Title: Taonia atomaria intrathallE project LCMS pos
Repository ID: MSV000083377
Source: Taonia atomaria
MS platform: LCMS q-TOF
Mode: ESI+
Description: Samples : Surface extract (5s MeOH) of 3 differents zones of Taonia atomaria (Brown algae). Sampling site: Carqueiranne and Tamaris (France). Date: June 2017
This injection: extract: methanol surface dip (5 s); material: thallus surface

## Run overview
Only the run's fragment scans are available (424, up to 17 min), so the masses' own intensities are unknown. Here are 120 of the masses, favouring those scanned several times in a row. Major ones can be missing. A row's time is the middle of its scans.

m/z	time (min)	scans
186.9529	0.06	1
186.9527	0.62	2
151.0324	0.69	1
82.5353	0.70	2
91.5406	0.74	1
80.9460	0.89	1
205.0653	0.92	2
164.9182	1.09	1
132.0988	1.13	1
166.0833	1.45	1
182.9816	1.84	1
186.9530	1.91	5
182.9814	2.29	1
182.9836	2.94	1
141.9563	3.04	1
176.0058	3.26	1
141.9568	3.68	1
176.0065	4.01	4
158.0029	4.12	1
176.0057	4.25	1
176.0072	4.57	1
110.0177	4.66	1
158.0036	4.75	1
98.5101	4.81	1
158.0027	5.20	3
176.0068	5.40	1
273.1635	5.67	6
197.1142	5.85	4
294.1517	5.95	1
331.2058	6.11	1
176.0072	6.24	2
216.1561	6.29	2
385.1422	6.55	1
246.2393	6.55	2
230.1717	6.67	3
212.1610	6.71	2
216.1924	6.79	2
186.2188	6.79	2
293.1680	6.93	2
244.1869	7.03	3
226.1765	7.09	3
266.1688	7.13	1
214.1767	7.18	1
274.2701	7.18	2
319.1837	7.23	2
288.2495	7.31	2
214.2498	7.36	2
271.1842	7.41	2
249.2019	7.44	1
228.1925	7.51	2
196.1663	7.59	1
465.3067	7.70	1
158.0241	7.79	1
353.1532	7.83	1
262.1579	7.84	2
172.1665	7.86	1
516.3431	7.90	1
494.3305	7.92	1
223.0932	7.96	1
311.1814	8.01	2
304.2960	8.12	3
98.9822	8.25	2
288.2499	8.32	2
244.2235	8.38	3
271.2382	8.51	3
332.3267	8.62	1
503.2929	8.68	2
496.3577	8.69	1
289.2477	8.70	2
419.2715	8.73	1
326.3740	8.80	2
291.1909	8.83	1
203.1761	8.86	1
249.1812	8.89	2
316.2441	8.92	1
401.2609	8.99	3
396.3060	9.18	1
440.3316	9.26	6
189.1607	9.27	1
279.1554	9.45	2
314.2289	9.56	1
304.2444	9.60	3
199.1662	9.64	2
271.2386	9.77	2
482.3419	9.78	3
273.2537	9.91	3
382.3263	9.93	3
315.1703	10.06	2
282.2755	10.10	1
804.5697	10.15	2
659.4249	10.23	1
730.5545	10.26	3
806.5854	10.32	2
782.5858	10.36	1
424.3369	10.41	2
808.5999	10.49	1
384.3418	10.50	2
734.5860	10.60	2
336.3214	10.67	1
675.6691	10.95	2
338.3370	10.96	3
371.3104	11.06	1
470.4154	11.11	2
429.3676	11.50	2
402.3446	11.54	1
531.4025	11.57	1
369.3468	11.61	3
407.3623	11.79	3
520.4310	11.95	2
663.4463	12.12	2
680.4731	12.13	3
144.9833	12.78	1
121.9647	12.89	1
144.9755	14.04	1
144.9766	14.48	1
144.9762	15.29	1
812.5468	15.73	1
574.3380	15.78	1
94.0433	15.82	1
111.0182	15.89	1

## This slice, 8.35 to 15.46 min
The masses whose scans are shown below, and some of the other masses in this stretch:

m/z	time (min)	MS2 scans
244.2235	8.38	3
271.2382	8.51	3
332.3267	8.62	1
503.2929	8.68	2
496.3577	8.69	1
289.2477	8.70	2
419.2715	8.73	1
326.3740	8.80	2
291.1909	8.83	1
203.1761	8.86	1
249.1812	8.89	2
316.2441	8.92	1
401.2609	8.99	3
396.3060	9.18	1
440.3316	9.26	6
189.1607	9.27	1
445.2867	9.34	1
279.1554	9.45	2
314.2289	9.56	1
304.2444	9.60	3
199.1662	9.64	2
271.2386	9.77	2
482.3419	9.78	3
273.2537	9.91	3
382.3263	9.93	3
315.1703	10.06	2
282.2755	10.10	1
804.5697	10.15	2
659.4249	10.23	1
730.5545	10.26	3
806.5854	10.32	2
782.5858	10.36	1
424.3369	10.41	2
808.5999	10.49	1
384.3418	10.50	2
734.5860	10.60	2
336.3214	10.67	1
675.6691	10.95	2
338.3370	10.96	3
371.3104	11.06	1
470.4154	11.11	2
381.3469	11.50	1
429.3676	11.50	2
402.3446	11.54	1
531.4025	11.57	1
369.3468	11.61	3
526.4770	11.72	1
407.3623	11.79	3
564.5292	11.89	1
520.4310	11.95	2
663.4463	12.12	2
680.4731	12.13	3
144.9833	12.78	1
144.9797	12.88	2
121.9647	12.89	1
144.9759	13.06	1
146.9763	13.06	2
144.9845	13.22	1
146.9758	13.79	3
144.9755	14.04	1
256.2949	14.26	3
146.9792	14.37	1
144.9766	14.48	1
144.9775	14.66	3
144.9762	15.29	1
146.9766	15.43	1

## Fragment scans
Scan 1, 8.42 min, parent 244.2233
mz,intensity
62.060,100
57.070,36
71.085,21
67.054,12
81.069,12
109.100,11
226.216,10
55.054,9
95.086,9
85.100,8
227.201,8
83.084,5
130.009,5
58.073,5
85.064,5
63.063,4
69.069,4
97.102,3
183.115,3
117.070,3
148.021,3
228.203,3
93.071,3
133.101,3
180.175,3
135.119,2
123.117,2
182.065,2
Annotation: Likely N-lauroylethanolamine, CCCCCCCCCCCC(=O)NCCO or a close isomer (C14H29NO2, [M+H]+). (p = 0.86).
Ranked candidates for C14H29NO2 [M+H]+:
- N-lauroylethanolamine, CCCCCCCCCCCC(=O)NCCO (47%)
- other (53%)
Peak assignments:
- 55.054 C4H7+ (C10H23NO2 lost)
- 57.070 C4H9+ (C10H21NO2 lost)
- 62.060 C2H8NO+ (C12H22O lost)
- 67.054 C5H7+
- 71.085 C5H11+ (C9H19NO2 lost)
- 81.069 C6H9+
- 85.100 C6H13+ (C8H17NO2 lost)
- 95.086 C7H11+
- 109.100 C8H13+
- 226.216 C14H28NO+ (H2O lost)
- 227.201 C14H27O2+ (NH3 lost)

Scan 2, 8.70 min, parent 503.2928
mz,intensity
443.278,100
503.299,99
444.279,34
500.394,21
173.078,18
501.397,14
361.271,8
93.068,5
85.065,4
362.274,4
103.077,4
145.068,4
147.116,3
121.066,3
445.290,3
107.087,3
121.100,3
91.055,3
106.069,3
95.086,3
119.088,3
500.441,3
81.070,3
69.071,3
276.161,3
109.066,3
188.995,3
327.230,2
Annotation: Ion formula probably C24H43N2O9+. This spectrum alone may not be enough to confirm it.

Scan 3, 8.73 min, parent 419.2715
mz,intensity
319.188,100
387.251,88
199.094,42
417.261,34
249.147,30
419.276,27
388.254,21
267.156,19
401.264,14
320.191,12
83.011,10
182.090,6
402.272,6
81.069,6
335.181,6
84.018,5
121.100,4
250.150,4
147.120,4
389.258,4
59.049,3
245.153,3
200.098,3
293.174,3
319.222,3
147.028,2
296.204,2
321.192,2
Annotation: Ion formula probably C23H40NaO5+. Another ion of the same compound would help confirm this. (p = 0.67).
Peak assignments:
- 81.069 C6H9+
- 83.011 C2H4NaO2+
- 121.100 C9H13+
- 199.094 C8H16NaO4+
- 249.147 C13H22NaO3+ (C10H18O2 lost)
- 267.156 C13H24NaO4+ (C10H16O lost)
- 319.188 C17H28NaO4+ (C6H12O lost)
- 387.251 C22H36NaO4+ (CH4O lost)
- 419.276 C23H40NaO5+ precursor

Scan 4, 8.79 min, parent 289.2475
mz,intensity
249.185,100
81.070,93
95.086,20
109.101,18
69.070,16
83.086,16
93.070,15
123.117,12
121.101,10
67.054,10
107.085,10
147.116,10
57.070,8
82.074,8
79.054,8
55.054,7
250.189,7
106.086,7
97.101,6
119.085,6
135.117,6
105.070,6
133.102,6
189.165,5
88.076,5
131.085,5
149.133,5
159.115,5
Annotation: Ion formula probably C20H33O+. (p = 0.80).
Peak assignments:
- 55.054 C4H7+
- 57.070 C4H9+
- 67.054 C5H7+
- 69.070 C5H9+
- 79.054 C6H7+
- 81.070 C6H9+
- 83.086 C6H11+
- 93.070 C7H9+ (C13H24O lost)
- 95.086 C7H11+ (C13H22O lost)
- 97.101 C7H13+ (C13H20O lost)
- 105.070 C8H9+ (C12H24O lost)
- 107.085 C8H11+ (C12H22O lost)
- 109.101 C8H13+ (C12H20O lost)
- 119.085 C9H11+ (C11H22O lost)
- 121.101 C9H13+ (C11H20O lost)
- 123.117 C9H15+ (C11H18O lost)
- 131.085 C10H11+ (C10H22O lost)
- 133.102 C10H13+ (C10H20O lost)
- 135.117 C10H15+ (C10H18O lost)
- 147.116 C11H15+ (C9H18O lost)
- 149.133 C11H17+ (C9H16O lost)

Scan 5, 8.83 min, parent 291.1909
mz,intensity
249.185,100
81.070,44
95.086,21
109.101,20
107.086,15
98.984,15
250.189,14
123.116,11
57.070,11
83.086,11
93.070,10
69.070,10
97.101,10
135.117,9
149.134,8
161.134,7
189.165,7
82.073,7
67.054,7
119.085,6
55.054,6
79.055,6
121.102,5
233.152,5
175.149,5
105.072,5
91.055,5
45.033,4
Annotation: Ion formula probably C18H27O3+. This scan alone may not settle the call. (p = 0.55).
Ranked candidates for C18H26O3 [M+H]+:
- Octinoxate, CCCCC(CC)COC(=O)C=Cc1ccc(OC)cc1 (19%)
- other (81%)
Peak assignments:
- 45.033 C2H5O+
- 55.054 C4H7+
- 57.070 C4H9+
- 67.054 C5H7+
- 69.070 C5H9+
- 79.055 C6H7+
- 81.070 C6H9+
- 83.086 C6H11+
- 91.055 C7H7+
- 93.070 C7H9+ (C11H18O3 lost)
- 95.086 C7H11+ (C11H16O3 lost)
- 97.101 C7H13+ (C11H14O3 lost)
- 107.086 C8H11+ (C10H16O3 lost)
- 109.101 C8H13+ (C10H14O3 lost)
- 119.085 C9H11+ (C9H16O3 lost)
- 121.102 C9H13+ (C9H14O3 lost)
- 123.116 C9H15+ (C9H12O3 lost)
- 135.117 C10H15+ (C8H12O3 lost)
- 175.149 C13H19+ (C5H8O3 lost)
- 189.165 C14H21+ (C4H6O3 lost)
- 249.185 C16H25O2+ (C2H2O lost)

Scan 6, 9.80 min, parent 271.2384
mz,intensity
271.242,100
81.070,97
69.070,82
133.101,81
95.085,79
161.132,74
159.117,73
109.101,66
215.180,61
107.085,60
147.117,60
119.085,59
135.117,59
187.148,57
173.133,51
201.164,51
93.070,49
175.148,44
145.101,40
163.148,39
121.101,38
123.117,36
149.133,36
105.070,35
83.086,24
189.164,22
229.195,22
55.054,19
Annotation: Ion formula probably C20H31+. (p = 0.80).
Peak assignments:
- 55.054 C4H7+
- 69.070 C5H9+
- 81.070 C6H9+ (C14H22 lost)
- 83.086 C6H11+ (C14H20 lost)
- 93.070 C7H9+ (C13H22 lost)
- 95.085 C7H11+ (C13H20 lost)
- 105.070 C8H9+ (C12H22 lost)
- 107.085 C8H11+ (C12H20 lost)
- 109.101 C8H13+ (C12H18 lost)
- 119.085 C9H11+ (C11H20 lost)
- 121.101 C9H13+ (C11H18 lost)
- 123.117 C9H15+ (C11H16 lost)
- 133.101 C10H13+ (C10H18 lost)
- 135.117 C10H15+ (C10H16 lost)
- 145.101 C11H13+ (C9H18 lost)
- 147.117 C11H15+ (C9H16 lost)
- 149.133 C11H17+ (C9H14 lost)
- 159.117 C12H15+ (C8H16 lost)
- 161.132 C12H17+ (C8H14 lost)
- 163.148 C12H19+ (C8H12 lost)
- 173.133 C13H17+ (C7H14 lost)
- 175.148 C13H19+ (C7H12 lost)
- 187.148 C14H19+ (C6H12 lost)
- 189.164 C14H21+ (C6H10 lost)
- 201.164 C15H21+ (C5H10 lost)
- 215.180 C16H23+ (C4H8 lost)
- 229.195 C17H25+ (C3H6 lost)
- 271.242 C20H31+ precursor

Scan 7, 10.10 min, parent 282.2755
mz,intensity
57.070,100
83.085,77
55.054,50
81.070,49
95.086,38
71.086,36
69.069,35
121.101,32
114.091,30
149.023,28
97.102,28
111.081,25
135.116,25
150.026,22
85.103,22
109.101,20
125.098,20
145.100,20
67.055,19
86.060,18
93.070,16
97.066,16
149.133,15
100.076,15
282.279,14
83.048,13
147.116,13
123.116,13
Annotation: Ion formula probably C18H36NO+. (p = 0.56).
Peak assignments:
- 55.054 C4H7+
- 57.070 C4H9+
- 67.055 C5H7+
- 69.069 C5H9+
- 71.086 C5H11+
- 81.070 C6H9+
- 83.085 C6H11+ (C12H25NO lost)
- 86.060 C4H8NO+ (C14H28 lost)
- 93.070 C7H9+
- 95.086 C7H11+ (C11H25NO lost)
- 97.066 C6H9O+ (C12H27N lost)
- 97.102 C7H13+ (C11H23NO lost)
- 100.076 C5H10NO+ (C13H26 lost)
- 109.101 C8H13+ (C10H23NO lost)
- 111.081 C7H11O+ (C11H25N lost)
- 114.091 C6H12NO+ (C12H24 lost)
- 121.101 C9H13+
- 123.116 C9H15+ (C9H21NO lost)
- 135.116 C10H15+
- 147.116 C11H15+
- 149.133 C11H17+
- 282.279 C18H36NO+ precursor

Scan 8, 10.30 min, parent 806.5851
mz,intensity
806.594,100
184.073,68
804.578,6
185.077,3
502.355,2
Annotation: A weak lead: PS 37:0, C43H84NO10P, [M+H]+. (p = 0.62).
Peak assignments:
- 184.073 C5H15NO4P+
- 806.594 C43H85NO10P+ precursor

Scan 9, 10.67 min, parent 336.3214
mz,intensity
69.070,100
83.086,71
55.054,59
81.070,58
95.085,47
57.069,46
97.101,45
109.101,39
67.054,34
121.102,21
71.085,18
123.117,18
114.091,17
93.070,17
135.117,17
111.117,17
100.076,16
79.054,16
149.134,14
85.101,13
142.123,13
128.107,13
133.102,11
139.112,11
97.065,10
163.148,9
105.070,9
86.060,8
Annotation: A weak lead: FA 22:2 amide, C22H41NO, [M+H]+. (p = 0.60).
Peak assignments:
- 55.054 C4H7+
- 57.069 C4H9+
- 67.054 C5H7+
- 69.070 C5H9+
- 71.085 C5H11+
- 79.054 C6H7+
- 81.070 C6H9+
- 83.086 C6H11+
- 85.101 C6H13+
- 86.060 C4H8NO+
- 93.070 C7H9+
- 95.085 C7H11+
- 97.065 C6H9O+
- 97.101 C7H13+
- 100.076 C5H10NO+
- 105.070 C8H9+
- 109.101 C8H13+
- 111.117 C8H15+
- 114.091 C6H12NO+
- 121.102 C9H13+
- 123.117 C9H15+
- 128.107 C7H14NO+
- 133.102 C10H13+
- 135.117 C10H15+
- 139.112 C9H15O+ (C13H27N lost)
- 142.123 C8H16NO+ (C14H26 lost)
- 163.148 C12H19+ (C10H23NO lost)

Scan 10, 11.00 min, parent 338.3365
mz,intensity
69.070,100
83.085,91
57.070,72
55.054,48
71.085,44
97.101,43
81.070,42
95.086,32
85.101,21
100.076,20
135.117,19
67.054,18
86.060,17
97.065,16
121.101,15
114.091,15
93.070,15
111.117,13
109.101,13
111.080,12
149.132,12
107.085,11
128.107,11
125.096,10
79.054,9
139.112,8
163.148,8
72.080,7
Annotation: A weak lead: FA 22:1 amide, C22H43NO, [M+H]+. (p = 0.51).
Peak assignments:
- 55.054 C4H7+
- 57.070 C4H9+
- 67.054 C5H7+
- 69.070 C5H9+
- 71.085 C5H11+
- 72.080 C4H10N+
- 79.054 C6H7+
- 81.070 C6H9+
- 83.085 C6H11+
- 85.101 C6H13+
- 86.060 C4H8NO+
- 93.070 C7H9+
- 95.086 C7H11+
- 97.065 C6H9O+
- 97.101 C7H13+
- 100.076 C5H10NO+
- 107.085 C8H11+
- 109.101 C8H13+
- 111.080 C7H11O+
- 111.117 C8H15+
- 114.091 C6H12NO+
- 121.101 C9H13+
- 125.096 C8H13O+
- 128.107 C7H14NO+
- 135.117 C10H15+
- 139.112 C9H15O+ (C13H29N lost)
- 149.132 C11H17+
- 163.148 C12H19+

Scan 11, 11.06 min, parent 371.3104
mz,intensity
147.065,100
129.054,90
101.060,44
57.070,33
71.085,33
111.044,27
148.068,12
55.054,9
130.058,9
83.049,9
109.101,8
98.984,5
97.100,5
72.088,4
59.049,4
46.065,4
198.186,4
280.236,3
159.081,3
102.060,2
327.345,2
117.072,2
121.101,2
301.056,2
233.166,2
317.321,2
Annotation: Likely Di(2-ethylhexyl) adipate, CCCCC(CC)COC(=O)CCCCC(=O)OCC(CC)CCCC (C22H42O4, [M+H]+). (p = 0.87). Likely class: Fatty Acyls.
Ranked candidates for C22H42O4 [M+H]+:
- Di(2-ethylhexyl) adipate, CCCCC(CC)COC(=O)CCCCC(=O)OCC(CC)CCCC (87%)
- other (13%)
Peak assignments:
- 55.054 C4H7+
- 57.070 C4H9+
- 59.049 C3H7O+
- 71.085 C5H11+
- 83.049 C5H7O+
- 97.100 C7H13+
- 101.060 C5H9O2+
- 109.101 C8H13+
- 111.044 C6H7O2+
- 129.054 C6H9O3+
- 147.065 C6H11O4+

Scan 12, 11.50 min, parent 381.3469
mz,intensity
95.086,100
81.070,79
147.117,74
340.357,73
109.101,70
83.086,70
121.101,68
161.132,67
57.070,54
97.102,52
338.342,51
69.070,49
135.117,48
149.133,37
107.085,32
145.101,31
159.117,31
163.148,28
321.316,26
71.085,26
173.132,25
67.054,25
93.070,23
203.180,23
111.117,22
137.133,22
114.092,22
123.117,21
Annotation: Composition C28H45+; not identified further. This scan alone may not settle the call. (p = 0.91).
Ranked candidates for C28H46O [M+H-H2O]+:
- 24-Methylenecholesterol, C=C(CCC(C)C1CCC2C3CC=C4CC(O)CCC4(C)C3CCC12C)C(C)C (10%)
- other (90%)
Peak assignments:
- 57.070 C4H9+
- 67.054 C5H7+
- 69.070 C5H9+
- 71.085 C5H11+
- 81.070 C6H9+
- 83.086 C6H11+
- 93.070 C7H9+
- 95.086 C7H11+
- 97.102 C7H13+
- 107.085 C8H11+
- 109.101 C8H13+
- 111.117 C8H15+
- 121.101 C9H13+
- 123.117 C9H15+
- 135.117 C10H15+
- 137.133 C10H17+
- 145.101 C11H13+
- 147.117 C11H15+
- 149.133 C11H17+
- 159.117 C12H15+
- 161.132 C12H17+
- 163.148 C12H19+
- 173.132 C13H17+
- 203.180 C15H23+ (C13H22 lost)

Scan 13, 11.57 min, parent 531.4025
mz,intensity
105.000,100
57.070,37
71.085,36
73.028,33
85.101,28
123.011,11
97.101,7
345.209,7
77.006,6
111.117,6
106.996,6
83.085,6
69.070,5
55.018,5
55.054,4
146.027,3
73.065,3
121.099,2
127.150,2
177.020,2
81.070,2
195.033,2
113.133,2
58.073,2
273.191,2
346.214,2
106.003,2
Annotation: Likely CCCCCCCCCCCCOC(=O)CCSCCC(=O)OCCCCCCC(O)CCCCC or a close isomer (C30H58O5S, [M+H]+). (p = 0.86). Likely class: Carboxylic acids and derivatives.
Peak assignments:
- 55.018 C3H3O+
- 57.070 C4H9+
- 69.070 C5H9+
- 71.085 C5H11+
- 73.028 C3H5O2+
- 77.006 C2H5OS+
- 83.085 C6H11+
- 85.101 C6H13+
- 97.101 C7H13+
- 105.000 C3H5O2S+
- 111.117 C8H15+
- 123.011 C3H7O3S+
- 345.209 C18H33O4S+ (C12H26O lost)

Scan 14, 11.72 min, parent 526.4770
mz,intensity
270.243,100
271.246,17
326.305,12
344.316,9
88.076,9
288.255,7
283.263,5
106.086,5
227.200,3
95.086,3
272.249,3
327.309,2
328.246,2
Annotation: Composition C32H64NO4+; not identified further. (p = 0.90). Likely class: Fatty Acyls. This scan alone may not settle the call.
Peak assignments:
- 88.076 C4H10NO+
- 106.086 C4H12NO2+
- 270.243 C16H32NO2+
- 283.263 C18H35O2+
- 326.305 C20H40NO2+
- 344.316 C20H42NO3+ (C12H22O lost)

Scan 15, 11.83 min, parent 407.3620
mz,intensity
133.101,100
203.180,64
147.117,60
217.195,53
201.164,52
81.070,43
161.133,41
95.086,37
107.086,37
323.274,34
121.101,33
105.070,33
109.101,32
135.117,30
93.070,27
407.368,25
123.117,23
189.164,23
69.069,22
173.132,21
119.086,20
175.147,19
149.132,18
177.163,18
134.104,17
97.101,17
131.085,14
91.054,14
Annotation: Ion formula probably C30H47+. This scan alone may not settle the call. (p = 0.70).
Peak assignments:
- 69.069 C5H9+
- 81.070 C6H9+
- 91.054 C7H7+
- 93.070 C7H9+
- 95.086 C7H11+
- 97.101 C7H13+
- 105.070 C8H9+
- 107.086 C8H11+
- 109.101 C8H13+
- 119.086 C9H11+
- 121.101 C9H13+
- 123.117 C9H15+
- 131.085 C10H11+
- 133.101 C10H13+
- 135.117 C10H15+
- 147.117 C11H15+
- 149.132 C11H17+
- 161.133 C12H17+
- 173.132 C13H17+
- 175.147 C13H19+
- 177.163 C13H21+
- 189.164 C14H21+
- 201.164 C15H21+
- 203.180 C15H23+
- 217.195 C16H25+ (C14H22 lost)
- 323.274 C24H35+ (C6H12 lost)
- 407.368 C30H47+ precursor

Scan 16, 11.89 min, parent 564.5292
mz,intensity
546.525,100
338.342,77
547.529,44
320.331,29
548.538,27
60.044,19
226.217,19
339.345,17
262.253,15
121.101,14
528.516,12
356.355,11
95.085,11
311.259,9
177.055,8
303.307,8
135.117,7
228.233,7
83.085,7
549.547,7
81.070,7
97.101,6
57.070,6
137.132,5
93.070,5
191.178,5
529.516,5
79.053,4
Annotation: A weak lead: Cer 36:2;O2, C36H69NO3, [M+H]+. (p = 0.70).
Peak assignments:
- 57.070 C4H9+
- 60.044 C2H6NO+
- 79.053 C6H7+
- 81.070 C6H9+
- 83.085 C6H11+
- 93.070 C7H9+
- 95.085 C7H11+
- 97.101 C7H13+
- 121.101 C9H13+
- 135.117 C10H15+
- 137.132 C10H17+
- 226.217 C14H28NO+
- 228.233 C14H30NO+
- 262.253 C18H32N+
- 311.259 C19H35O3+
- 320.331 C22H42N+
- 338.342 C22H44NO+
- 546.525 C36H68NO2+ (H2O lost)

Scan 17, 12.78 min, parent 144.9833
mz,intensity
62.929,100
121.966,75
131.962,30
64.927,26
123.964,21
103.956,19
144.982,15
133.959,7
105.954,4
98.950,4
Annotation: Likely inorganic or metal-containing ion. (p = 0.80)

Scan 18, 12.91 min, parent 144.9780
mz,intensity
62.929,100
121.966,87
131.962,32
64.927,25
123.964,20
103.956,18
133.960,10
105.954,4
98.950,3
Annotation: Likely inorganic or metal-containing ion. (p = 0.80)

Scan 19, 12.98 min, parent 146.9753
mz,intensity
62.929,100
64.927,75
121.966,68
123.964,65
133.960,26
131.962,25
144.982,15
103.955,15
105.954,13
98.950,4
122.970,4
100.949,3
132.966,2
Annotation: Likely inorganic or metal-containing ion. (p = 0.80)

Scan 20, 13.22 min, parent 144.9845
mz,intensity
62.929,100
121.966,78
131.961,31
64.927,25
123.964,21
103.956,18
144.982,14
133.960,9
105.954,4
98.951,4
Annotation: Likely inorganic or metal-containing ion. (p = 0.80)

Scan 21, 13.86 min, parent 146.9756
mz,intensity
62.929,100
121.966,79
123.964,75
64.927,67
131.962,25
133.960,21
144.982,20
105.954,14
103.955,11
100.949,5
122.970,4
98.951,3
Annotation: Likely inorganic or metal-containing ion. (p = 0.80)

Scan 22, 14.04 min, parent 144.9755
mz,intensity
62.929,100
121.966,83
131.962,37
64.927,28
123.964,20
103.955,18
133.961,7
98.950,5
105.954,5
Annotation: Likely inorganic or metal-containing ion. (p = 0.80)

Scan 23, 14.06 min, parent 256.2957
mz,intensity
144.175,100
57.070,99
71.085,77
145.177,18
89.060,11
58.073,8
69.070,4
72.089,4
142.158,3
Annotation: Ion formula probably C17H38N+. (p = 0.80).
Peak assignments:
- 57.070 C4H9+ (C13H29N lost)
- 69.070 C5H9+
- 71.085 C5H11+ (C12H27N lost)
- 144.175 C9H22N+ (C8H16 lost)

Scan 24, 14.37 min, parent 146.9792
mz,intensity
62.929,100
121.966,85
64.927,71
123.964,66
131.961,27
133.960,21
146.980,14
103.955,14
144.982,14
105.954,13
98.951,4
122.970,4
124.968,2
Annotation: Likely inorganic or metal-containing ion. (p = 0.80)

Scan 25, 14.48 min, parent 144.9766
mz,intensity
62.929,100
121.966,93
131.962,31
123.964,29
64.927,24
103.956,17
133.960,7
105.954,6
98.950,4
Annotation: Likely inorganic or metal-containing ion. (p = 0.80)

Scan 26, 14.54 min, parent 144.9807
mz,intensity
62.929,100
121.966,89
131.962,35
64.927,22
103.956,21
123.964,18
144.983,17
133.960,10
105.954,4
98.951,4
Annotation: Likely inorganic or metal-containing ion. (p = 0.80)

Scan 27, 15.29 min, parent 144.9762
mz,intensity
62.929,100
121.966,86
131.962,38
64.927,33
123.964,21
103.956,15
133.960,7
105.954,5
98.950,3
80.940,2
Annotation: Likely inorganic or metal-containing ion. (p = 0.80)

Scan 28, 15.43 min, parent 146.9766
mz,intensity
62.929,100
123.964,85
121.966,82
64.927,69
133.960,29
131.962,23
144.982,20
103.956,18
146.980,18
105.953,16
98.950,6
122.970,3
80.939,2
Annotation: Likely inorganic or metal-containing ion. (p = 0.80)

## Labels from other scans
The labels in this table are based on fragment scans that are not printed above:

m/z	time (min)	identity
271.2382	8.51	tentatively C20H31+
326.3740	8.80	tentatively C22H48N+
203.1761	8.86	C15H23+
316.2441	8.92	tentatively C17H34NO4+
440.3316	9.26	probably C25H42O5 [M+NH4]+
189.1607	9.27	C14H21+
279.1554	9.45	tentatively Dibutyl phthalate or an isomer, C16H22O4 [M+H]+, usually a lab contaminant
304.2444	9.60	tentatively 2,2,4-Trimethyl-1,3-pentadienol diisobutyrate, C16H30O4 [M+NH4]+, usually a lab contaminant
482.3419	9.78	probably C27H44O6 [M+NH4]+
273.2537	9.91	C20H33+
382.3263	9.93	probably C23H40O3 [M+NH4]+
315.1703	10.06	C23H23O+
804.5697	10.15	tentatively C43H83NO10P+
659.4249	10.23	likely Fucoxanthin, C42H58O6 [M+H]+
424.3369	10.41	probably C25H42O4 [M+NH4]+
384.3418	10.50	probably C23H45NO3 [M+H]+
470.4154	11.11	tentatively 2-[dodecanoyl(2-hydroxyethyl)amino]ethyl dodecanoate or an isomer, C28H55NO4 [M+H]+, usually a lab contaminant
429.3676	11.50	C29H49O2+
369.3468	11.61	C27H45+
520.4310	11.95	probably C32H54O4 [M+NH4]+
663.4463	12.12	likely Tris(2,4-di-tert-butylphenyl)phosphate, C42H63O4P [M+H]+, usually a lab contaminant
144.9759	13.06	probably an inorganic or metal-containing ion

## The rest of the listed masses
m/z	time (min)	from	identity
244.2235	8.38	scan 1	likely N-lauroylethanolamine or an isomer, C14H29NO2 [M+H]+
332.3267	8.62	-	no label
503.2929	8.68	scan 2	tentatively C24H43N2O9+
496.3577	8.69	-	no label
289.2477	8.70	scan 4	tentatively C20H33O+
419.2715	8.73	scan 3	tentatively C23H40NaO5+
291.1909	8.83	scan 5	tentatively C18H27O3+
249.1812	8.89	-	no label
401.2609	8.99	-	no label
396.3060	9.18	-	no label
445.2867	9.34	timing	probably [M+Na]+ of the molecule that gives 440.3316 (C25H42O5)
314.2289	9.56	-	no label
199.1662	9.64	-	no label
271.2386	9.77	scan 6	tentatively C20H31+
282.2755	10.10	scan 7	tentatively C18H36NO+
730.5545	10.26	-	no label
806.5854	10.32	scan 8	tentatively PS 37:0, C43H84NO10P [M+H]+
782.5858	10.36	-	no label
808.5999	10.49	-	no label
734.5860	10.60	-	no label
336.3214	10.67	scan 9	tentatively FA 22:2 amide, C22H41NO [M+H]+, usually a lab contaminant
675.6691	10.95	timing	probably [2M+H]+ of the molecule that gives 338.3370 (tentatively FA 22:1 amide), usually a lab contaminant
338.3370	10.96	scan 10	tentatively FA 22:1 amide, C22H43NO [M+H]+, usually a lab contaminant
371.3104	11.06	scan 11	likely Di(2-ethylhexyl) adipate, C22H42O4 [M+H]+, usually a lab contaminant
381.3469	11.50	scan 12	probably C28H45+
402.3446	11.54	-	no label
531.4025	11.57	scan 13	likely CCCCCCCCCCCCOC(=O)CCSCCC(=O)OCCCCCCC(O)CCCCC or an isomer, C30H58O5S [M+H]+, usually a lab contaminant
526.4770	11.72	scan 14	probably C32H64NO4+
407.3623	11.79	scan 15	tentatively C30H47+
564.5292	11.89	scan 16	tentatively Cer 36:2;O2, C36H69NO3 [M+H]+
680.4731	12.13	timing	probably [M+NH4]+ of the molecule that gives 663.4463 (likely Tris(2,4-di-tert-butylphenyl)phosphate), usually a lab contaminant
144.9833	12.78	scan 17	probably an inorganic or metal-containing ion
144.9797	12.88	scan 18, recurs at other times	probably an inorganic or metal-containing ion (perhaps background, or a peak's tail)
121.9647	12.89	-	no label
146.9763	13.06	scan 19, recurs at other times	probably an inorganic or metal-containing ion (perhaps background, or a peak's tail)
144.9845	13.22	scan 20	probably an inorganic or metal-containing ion
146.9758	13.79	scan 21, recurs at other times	probably an inorganic or metal-containing ion (perhaps background, or a peak's tail)
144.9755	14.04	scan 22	probably an inorganic or metal-containing ion
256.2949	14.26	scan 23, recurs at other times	tentatively C17H38N+ (perhaps background, or a peak's tail)
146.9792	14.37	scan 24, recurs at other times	probably an inorganic or metal-containing ion (perhaps background, or a peak's tail)
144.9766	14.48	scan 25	probably an inorganic or metal-containing ion
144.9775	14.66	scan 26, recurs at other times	probably an inorganic or metal-containing ion (perhaps background, or a peak's tail)
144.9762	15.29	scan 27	probably an inorganic or metal-containing ion
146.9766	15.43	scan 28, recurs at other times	probably an inorganic or metal-containing ion (perhaps background, or a peak's tail)

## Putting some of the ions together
- At 9.26 min, 2 masses probably come from one molecule, C25H42O5: 440.3316 [M+NH4]+ and 445.2867 [M+Na]+.
- At 10.96 min, 2 masses probably come from one molecule, tentatively FA 22:1 amide (C22H43NO), usually a lab contaminant: 338.3370 [M+H]+ and 675.6691 [2M+H]+.
- At 12.12 min, 2 masses probably come from one molecule, likely Tris(2,4-di-tert-butylphenyl)phosphate (C42H63O4P), usually a lab contaminant: 663.4463 [M+H]+ and 680.4731 [M+NH4]+.